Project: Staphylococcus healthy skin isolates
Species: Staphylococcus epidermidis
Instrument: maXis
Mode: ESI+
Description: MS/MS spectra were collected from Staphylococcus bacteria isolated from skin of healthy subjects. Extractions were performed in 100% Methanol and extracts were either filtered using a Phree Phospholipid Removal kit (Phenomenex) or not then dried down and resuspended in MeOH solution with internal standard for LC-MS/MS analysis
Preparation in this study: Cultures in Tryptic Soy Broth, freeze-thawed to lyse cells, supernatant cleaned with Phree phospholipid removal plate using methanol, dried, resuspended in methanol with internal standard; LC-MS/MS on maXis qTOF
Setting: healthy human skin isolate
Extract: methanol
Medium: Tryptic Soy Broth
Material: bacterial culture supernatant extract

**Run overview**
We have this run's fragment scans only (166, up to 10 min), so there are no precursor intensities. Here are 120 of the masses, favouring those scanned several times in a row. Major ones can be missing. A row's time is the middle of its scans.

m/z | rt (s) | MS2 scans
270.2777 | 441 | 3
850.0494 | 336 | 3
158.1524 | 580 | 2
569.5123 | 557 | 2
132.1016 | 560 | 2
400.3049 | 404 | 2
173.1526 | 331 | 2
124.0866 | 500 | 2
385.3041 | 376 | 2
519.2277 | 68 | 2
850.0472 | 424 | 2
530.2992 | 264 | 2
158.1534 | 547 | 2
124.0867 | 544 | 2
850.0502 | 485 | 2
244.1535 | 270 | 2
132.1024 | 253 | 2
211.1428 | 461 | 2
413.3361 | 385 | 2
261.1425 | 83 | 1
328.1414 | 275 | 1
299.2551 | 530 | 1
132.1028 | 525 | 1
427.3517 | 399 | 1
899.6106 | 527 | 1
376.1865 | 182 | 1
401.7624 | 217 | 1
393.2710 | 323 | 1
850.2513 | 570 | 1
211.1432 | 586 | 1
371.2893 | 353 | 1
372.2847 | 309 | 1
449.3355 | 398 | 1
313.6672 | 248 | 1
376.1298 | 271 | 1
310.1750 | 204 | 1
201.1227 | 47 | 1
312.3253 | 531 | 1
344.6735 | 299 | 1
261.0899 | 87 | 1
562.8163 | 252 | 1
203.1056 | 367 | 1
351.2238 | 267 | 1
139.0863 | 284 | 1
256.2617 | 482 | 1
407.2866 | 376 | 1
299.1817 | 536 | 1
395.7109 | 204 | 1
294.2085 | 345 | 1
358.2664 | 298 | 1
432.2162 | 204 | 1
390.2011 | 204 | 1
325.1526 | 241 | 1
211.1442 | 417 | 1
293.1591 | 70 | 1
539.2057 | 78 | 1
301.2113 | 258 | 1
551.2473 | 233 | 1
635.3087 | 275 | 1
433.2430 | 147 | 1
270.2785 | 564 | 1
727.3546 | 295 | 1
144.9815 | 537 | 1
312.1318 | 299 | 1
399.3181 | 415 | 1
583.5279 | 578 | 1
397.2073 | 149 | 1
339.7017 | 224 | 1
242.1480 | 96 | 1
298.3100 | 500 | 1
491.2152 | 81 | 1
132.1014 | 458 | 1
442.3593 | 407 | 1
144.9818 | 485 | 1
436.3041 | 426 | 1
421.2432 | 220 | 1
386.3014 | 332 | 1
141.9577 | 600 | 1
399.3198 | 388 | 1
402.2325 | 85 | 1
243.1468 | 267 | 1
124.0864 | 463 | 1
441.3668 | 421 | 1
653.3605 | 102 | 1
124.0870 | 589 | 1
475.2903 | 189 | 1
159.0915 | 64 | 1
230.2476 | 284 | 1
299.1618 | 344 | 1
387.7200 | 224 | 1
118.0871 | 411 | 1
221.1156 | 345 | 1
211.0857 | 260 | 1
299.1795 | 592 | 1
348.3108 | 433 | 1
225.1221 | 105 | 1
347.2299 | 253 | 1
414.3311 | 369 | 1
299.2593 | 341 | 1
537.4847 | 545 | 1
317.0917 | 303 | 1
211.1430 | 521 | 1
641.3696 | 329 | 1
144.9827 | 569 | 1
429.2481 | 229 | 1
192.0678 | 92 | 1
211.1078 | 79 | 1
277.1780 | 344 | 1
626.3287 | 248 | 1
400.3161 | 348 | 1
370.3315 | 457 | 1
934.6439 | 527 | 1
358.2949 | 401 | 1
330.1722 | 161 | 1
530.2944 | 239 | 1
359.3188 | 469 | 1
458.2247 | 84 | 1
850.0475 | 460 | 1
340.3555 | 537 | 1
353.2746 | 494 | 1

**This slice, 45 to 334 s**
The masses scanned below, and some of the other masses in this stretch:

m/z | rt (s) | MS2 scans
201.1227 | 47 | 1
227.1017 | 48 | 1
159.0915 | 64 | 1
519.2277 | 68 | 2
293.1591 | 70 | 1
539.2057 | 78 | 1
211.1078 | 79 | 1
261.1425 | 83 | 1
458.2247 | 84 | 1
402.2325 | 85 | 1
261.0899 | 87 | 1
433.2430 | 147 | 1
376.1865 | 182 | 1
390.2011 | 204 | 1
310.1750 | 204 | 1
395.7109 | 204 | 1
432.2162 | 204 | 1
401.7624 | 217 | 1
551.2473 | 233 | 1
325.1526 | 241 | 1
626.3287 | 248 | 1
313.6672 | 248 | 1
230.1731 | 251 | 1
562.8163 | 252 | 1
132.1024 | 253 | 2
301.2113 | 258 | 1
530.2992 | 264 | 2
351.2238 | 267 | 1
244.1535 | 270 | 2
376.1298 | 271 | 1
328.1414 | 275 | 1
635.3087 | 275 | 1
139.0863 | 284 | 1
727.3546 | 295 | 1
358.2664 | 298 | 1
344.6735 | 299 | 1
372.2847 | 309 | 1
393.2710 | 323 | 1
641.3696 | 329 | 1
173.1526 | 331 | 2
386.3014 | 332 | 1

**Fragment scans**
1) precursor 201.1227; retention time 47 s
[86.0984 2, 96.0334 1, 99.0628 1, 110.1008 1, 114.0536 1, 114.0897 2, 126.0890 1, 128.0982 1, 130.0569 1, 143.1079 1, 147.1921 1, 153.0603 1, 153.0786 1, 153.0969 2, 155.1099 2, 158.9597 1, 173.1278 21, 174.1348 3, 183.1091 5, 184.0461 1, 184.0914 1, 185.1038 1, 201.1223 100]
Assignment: C9H17N2O3+; most likely C9H16N2O3 as [M+H]+. No structure assigned. This scan alone may not settle the call. Estimated probability 0.78.
Peak assignments:
114.0536 C5H8NO2+
114.0897 C6H12NO+
143.1079 C8H15O2+
173.1278 C8H17N2O2+
201.1223 precursor
Ranked candidates for C9H16N2O3 [M+H]+:
Cyclo-(Ile-Ser), CCC(C)C1NC(=O)C(CO)NC1=O: 0.05
CC(C)CC1N=C(O)C(CO)N=C1O: 0.05
something else: 0.90

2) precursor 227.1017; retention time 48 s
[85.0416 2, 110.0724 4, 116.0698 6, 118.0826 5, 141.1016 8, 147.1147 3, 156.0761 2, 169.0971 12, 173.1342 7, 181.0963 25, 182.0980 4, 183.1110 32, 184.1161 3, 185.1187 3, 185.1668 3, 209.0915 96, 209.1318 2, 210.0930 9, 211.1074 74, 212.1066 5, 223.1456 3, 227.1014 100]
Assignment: Tentative composition C10H15N2O4+. Estimated probability 0.66.
Peak assignments:
116.0698 C5H10NO2+
141.1016 C7H13N2O+
169.0971 C8H13N2O2+
181.0963 C9H13N2O2+
183.1110 C9H15N2O2+
209.0915 C10H13N2O3+
227.1014 precursor
Ranked candidates for C10H14N2O4 [M+H]+:
Cyclo(Pro-Glu), O=C(O)CCC1NC(=O)C2CCCN2C1=O: 0.35
something else: 0.65

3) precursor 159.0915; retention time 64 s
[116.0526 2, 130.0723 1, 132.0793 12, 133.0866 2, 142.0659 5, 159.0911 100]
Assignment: C10H11N2+; most likely C10H10N2 as [M+H]+. No structure assigned. Estimated probability 0.84.
Peak assignments:
132.0793 C9H10N+
142.0659 C10H8N+
159.0911 precursor

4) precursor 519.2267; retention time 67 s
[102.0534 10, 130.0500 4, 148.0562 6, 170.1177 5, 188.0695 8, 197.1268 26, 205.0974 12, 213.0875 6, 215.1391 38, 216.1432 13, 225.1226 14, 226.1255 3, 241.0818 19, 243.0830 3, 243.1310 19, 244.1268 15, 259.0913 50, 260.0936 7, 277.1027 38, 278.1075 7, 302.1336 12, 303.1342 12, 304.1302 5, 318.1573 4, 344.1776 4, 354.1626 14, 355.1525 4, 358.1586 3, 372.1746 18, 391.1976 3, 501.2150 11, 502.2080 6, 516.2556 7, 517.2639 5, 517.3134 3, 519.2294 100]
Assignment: C21H35N4O11+; most likely C21H34N4O11 as [M+H]+. No structure assigned. Estimated probability 0.97. Likely class: Polypeptides.
Peak assignments:
130.0500 C5H8NO3+
170.1177 C9H16NO2+
188.0695 C11H10NO2+
197.1268 C10H17N2O2+
205.0974 C11H13N2O2+
213.0875 C9H13N2O4+
215.1391 C10H19N2O3+
225.1226 C11H17N2O3+
241.0818 C10H13N2O5+
244.1268 C10H18N3O4+
259.0913 C10H15N2O6+
277.1027 C10H17N2O7+
302.1336 C12H20N3O6+
358.1586 C15H24N3O7+
372.1746 C16H26N3O7+
501.2150 C21H33N4O10+
502.2080 C21H32N3O11+
519.2294 precursor

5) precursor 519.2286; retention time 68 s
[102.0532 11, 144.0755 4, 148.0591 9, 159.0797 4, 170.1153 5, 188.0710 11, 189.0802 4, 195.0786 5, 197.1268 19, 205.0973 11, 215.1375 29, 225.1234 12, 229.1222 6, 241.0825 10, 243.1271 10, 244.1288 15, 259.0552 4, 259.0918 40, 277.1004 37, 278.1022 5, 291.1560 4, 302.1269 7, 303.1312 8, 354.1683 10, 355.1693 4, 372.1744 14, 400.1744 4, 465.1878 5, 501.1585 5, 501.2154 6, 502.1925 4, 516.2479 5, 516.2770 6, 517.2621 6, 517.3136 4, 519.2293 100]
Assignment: C21H35N4O11+; most likely C21H34N4O11 as [M+H]+. No structure assigned. Estimated probability 0.95. Likely class: Polypeptides.
Peak assignments:
144.0755 C5H10N3O2+
159.0797 C11H11O+
188.0710 C11H10NO2+
197.1268 C10H17N2O2+
205.0973 C11H13N2O2+
215.1375 C10H19N2O3+
225.1234 C11H17N2O3+
229.1222 C15H17O2+
241.0825 C10H13N2O5+
243.1271 C6H19N4O6+
244.1288 C10H18N3O4+
259.0918 C10H15N2O6+
372.1744 C16H26N3O7+
501.2154 C21H33N4O10+
519.2293 precursor

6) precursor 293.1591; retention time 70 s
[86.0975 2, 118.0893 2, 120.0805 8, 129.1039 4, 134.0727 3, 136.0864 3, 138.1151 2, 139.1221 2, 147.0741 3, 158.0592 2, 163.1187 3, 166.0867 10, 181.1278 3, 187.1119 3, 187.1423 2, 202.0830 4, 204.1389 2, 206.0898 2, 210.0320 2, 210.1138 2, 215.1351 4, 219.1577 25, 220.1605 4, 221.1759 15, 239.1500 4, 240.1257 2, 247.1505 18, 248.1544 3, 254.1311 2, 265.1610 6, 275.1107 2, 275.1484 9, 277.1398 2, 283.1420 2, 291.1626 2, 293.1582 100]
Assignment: Tentative composition C14H21N4O3+.

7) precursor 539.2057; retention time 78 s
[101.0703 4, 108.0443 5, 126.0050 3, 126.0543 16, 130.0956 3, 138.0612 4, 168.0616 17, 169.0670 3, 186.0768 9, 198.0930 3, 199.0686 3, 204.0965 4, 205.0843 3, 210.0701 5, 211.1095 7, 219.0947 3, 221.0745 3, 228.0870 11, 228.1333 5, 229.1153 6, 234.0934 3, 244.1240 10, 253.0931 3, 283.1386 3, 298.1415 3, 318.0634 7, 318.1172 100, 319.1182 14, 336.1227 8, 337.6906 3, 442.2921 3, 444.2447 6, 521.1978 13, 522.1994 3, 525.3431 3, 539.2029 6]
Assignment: C21H35N2O14+; most likely C21H34N2O14 as [M+H]+. No structure assigned. Estimated probability 0.91. Likely class: Organooxygen compounds. This scan alone may not settle the call.
Peak assignments:
101.0703 C4H9N2O+
108.0443 C6H6NO+
126.0543 C6H8NO2+
186.0768 C8H12NO4+
228.0870 C10H14NO5+
229.1153 C10H17N2O4+
318.0634 C8H16NO12+
318.1172 C13H20NO8+
521.1978 C21H33N2O13+
539.2029 precursor
Ranked candidates for C21H34N2O14 [M+H]+:
CC(=O)NC1C(O)OC(CO)C(OC2OC(COC(C)=O)C(O)C(OC(C)C(=O)O)C2NC(C)=O)C1O (in silico): 0.06
(DAG)(NAM)-None, CC(=O)NC1C(OC2C(CO)OC(O)C(NC(C)=O)C2OC(C)C(=O)O)OC(COC(C)=O)C(O)C1O: 0.04
(NAG)(DAM)-None, CC(=O)NC1C(OC2C(COC(C)=O)OC(O)C(NC(C)=O)C2OC(C)C(=O)O)OC(CO)C(O)C1O: 0.03
something else: 0.87

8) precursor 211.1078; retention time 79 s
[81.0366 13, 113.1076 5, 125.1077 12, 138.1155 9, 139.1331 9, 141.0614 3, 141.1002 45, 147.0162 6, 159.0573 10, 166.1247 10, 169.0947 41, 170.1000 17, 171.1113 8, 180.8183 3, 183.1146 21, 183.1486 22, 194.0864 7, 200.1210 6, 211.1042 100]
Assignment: Tentative composition C10H15N2O3+. This scan alone may not settle the call.

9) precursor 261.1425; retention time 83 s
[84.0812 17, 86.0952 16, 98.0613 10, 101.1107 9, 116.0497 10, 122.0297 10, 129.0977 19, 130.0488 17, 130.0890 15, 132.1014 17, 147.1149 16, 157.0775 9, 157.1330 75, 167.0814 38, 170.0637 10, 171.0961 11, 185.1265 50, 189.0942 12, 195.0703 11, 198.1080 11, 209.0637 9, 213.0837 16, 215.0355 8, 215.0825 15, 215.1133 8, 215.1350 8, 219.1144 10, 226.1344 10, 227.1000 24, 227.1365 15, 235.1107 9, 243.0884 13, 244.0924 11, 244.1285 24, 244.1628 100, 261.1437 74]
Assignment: The ion is C11H21N2O5+. This scan alone may not settle the call.

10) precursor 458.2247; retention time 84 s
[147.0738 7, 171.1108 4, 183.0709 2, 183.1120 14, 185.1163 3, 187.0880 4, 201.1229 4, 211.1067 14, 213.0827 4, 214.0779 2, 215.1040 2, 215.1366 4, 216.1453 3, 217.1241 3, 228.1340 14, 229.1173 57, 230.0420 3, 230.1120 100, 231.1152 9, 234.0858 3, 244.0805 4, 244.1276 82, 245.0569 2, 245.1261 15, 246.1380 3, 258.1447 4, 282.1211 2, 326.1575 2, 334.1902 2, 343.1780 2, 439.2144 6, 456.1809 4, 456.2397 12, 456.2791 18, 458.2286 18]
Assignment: C19H32N5O8+; most likely C19H31N5O8 as [M+H]+. No structure assigned. Estimated probability 0.76.
Peak assignments:
183.1120 C9H15N2O2+
187.0880 C11H11N2O+
211.1067 C10H15N2O3+
228.1340 C10H18N3O3+
229.1173 C10H17N2O4+
230.1120 C9H16N3O4+
458.2286 precursor
Ranked candidates for C19H31N5O8 [M+H]+:
CC(C)C(NC(=O)C(N)CCC(=O)O)C(=O)N1CCCC1C(=O)NC(CC(N)=O)C(=O)O (in silico): 0.16
something else: 0.84

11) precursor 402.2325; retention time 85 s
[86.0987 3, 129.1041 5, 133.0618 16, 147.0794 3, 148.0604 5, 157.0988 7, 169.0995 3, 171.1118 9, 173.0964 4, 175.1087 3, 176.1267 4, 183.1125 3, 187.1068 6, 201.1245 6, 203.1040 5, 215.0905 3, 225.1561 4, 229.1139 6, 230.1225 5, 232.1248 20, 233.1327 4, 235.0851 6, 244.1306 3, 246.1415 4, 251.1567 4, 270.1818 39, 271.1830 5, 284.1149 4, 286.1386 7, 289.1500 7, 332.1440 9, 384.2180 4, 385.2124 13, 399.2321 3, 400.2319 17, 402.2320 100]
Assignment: C17H32N5O6+; most likely C17H31N5O6 as [M+H]+. No structure assigned. This scan alone may not settle the call. Estimated probability 0.75.
Peak assignments:
133.0618 C4H9N2O3+
147.0794 C10H11O+
157.0988 C7H13N2O2+
169.0995 C13H13+
171.1118 C8H15N2O2+
173.0964 C12H13O+
175.1087 C7H15N2O3+
176.1267 C8H18NO3+
183.1125 C9H15N2O2+
187.1068 C8H15N2O3+
201.1245 C9H17N2O3+
225.1561 C7H21N4O4+
229.1139 C5H17N4O6+
230.1225 C8H16N5O3+
246.1415 C10H20N3O4+
270.1818 C13H24N3O3+
284.1149 C13H18NO6+
286.1386 C12H20N3O5+
289.1500 C11H21N4O5+
402.2320 precursor

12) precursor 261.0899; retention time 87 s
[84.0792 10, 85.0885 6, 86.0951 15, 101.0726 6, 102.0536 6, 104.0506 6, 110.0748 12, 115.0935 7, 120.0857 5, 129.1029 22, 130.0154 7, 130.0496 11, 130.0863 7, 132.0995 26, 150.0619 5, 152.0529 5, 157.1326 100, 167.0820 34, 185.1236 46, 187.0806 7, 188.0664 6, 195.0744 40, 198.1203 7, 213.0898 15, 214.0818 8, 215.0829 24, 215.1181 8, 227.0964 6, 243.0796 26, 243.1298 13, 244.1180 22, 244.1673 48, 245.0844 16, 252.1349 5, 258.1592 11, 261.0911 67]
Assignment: Tentatively PyroGlu-Met, CSCCC(NC(=O)C1CCC(=O)N1)C(=O)O or a related isomer (C10H16N2O4S, [M+H]+). This scan alone may not settle the call. Estimated probability 0.68.
Peak assignments:
84.0792 C5H10N+
86.0951 C5H12N+
101.0726 C4H9N2O+
102.0536 C4H8NO2+
104.0506 C7H6N+
120.0857 C5H14NS+
129.1029 C6H13N2O+
130.0496 C5H8NO3+
130.0863 C6H12NO2+
152.0529 C8H10NS+
157.1326 C8H17N2O+
167.0820 C8H11N2O2+
187.0806 C9H15O2S+
195.0744 C9H11N2O3+
215.0829 C9H15N2O2S+
243.0796 C10H15N2O3S+
261.0911 precursor
Ranked candidates for C10H16N2O4S [M+H]+:
PyroGlu-Met, CSCCC(NC(=O)C1CCC(=O)N1)C(=O)O: 0.27
something else: 0.73

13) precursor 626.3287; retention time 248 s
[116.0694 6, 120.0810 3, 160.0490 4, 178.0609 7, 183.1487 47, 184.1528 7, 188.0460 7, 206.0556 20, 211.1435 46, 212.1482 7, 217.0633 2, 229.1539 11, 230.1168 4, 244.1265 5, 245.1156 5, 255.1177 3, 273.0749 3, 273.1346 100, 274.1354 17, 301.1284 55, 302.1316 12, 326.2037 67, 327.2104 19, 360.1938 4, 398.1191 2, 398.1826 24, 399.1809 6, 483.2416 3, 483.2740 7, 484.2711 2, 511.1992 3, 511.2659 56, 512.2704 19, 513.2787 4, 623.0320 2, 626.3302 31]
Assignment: C31H44N7O7+; most likely C31H43N7O7 as [M+H]+. No structure assigned. Estimated probability 0.96.
Peak assignments:
178.0609 C8H8N3O2+
183.1487 C10H19N2O+
188.0460 C9H6N3O2+
206.0556 C9H8N3O3+
211.1435 C11H19N2O2+
229.1539 C11H21N2O3+
398.1826 C20H24N5O4+
626.3302 precursor

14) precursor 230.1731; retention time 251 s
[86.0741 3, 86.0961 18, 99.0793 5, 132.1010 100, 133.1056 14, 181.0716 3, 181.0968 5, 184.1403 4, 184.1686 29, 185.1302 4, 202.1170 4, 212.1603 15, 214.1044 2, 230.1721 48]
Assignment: C12H24NO3+; most likely C12H23NO3 as [M+H]+. No structure assigned. Estimated probability 0.96. Likely class: Carboxylic acids and derivatives.
Peak assignments:
86.0961 C5H12N+
99.0793 C6H11O+
132.1010 C6H14NO2+
184.1686 C11H22NO+
230.1721 precursor

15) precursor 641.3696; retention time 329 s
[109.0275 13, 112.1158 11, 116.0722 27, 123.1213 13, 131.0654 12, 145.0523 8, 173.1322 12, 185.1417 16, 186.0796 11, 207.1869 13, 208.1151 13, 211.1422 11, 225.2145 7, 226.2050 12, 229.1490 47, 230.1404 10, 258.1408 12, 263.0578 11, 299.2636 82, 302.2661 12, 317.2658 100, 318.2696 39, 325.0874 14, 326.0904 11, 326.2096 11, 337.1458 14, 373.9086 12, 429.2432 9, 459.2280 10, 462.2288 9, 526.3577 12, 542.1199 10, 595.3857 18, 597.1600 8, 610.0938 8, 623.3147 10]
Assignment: The ion is C30H57O14+. This scan alone may not settle the call. Much of the strong signal is not assigned to this ion.

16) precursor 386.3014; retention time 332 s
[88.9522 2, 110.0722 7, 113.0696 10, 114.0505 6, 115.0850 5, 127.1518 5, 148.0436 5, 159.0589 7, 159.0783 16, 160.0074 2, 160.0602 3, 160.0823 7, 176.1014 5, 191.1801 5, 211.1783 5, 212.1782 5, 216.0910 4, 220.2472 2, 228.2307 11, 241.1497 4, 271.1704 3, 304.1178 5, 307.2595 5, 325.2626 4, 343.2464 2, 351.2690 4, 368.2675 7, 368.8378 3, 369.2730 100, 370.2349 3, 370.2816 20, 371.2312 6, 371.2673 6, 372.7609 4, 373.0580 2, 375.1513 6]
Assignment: Tentative composition C20H40N3O4+. Estimated probability 0.58.
Peak assignments:
110.0722 C5H8N3+
113.0696 C5H9N2O+
115.0850 C5H11N2O+
176.1014 C6H14N3O3+
191.1801 C14H23+
211.1783 C12H23N2O+
228.2307 C14H30NO+
369.2730 C20H37N2O4+

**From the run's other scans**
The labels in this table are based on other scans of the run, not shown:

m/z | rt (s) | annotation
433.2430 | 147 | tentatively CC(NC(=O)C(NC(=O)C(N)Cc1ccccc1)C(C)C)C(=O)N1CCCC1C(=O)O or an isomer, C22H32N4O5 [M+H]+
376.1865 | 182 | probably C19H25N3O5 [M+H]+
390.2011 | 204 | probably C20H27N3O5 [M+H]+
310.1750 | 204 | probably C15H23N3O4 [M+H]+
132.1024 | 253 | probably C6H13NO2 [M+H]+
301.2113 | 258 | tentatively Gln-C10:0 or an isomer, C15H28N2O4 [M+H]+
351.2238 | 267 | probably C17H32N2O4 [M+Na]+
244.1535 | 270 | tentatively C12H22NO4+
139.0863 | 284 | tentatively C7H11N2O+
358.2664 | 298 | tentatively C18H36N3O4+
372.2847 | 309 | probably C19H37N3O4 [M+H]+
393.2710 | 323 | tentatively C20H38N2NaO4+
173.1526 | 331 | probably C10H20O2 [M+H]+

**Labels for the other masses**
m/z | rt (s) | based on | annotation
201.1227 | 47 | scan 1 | probably C9H16N2O3 [M+H]+
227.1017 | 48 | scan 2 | tentatively C10H15N2O4+
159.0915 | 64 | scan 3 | probably C10H10N2 [M+H]+
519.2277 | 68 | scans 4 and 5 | probably C21H34N4O11 [M+H]+
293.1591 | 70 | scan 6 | tentatively C14H21N4O3+
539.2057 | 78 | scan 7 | probably C21H34N2O14 [M+H]+
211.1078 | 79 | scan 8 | tentatively C10H15N2O3+
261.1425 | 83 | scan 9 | probably C11H21N2O5+
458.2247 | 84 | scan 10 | probably C19H31N5O8 [M+H]+
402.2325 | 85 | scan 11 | probably C17H31N5O6 [M+H]+
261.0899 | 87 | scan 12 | tentatively PyroGlu-Met or an isomer, C10H16N2O4S [M+H]+
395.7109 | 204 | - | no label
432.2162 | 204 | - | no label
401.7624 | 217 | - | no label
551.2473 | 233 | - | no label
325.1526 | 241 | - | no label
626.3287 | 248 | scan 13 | probably C31H43N7O7 [M+H]+
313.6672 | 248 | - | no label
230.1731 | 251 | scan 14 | probably C12H23NO3 [M+H]+
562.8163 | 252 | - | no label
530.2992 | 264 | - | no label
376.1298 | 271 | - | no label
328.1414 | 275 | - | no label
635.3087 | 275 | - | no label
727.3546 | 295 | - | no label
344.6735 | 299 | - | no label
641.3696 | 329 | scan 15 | probably C30H57O14+ (the spectrum may be mixed)
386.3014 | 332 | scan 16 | tentatively C20H40N3O4+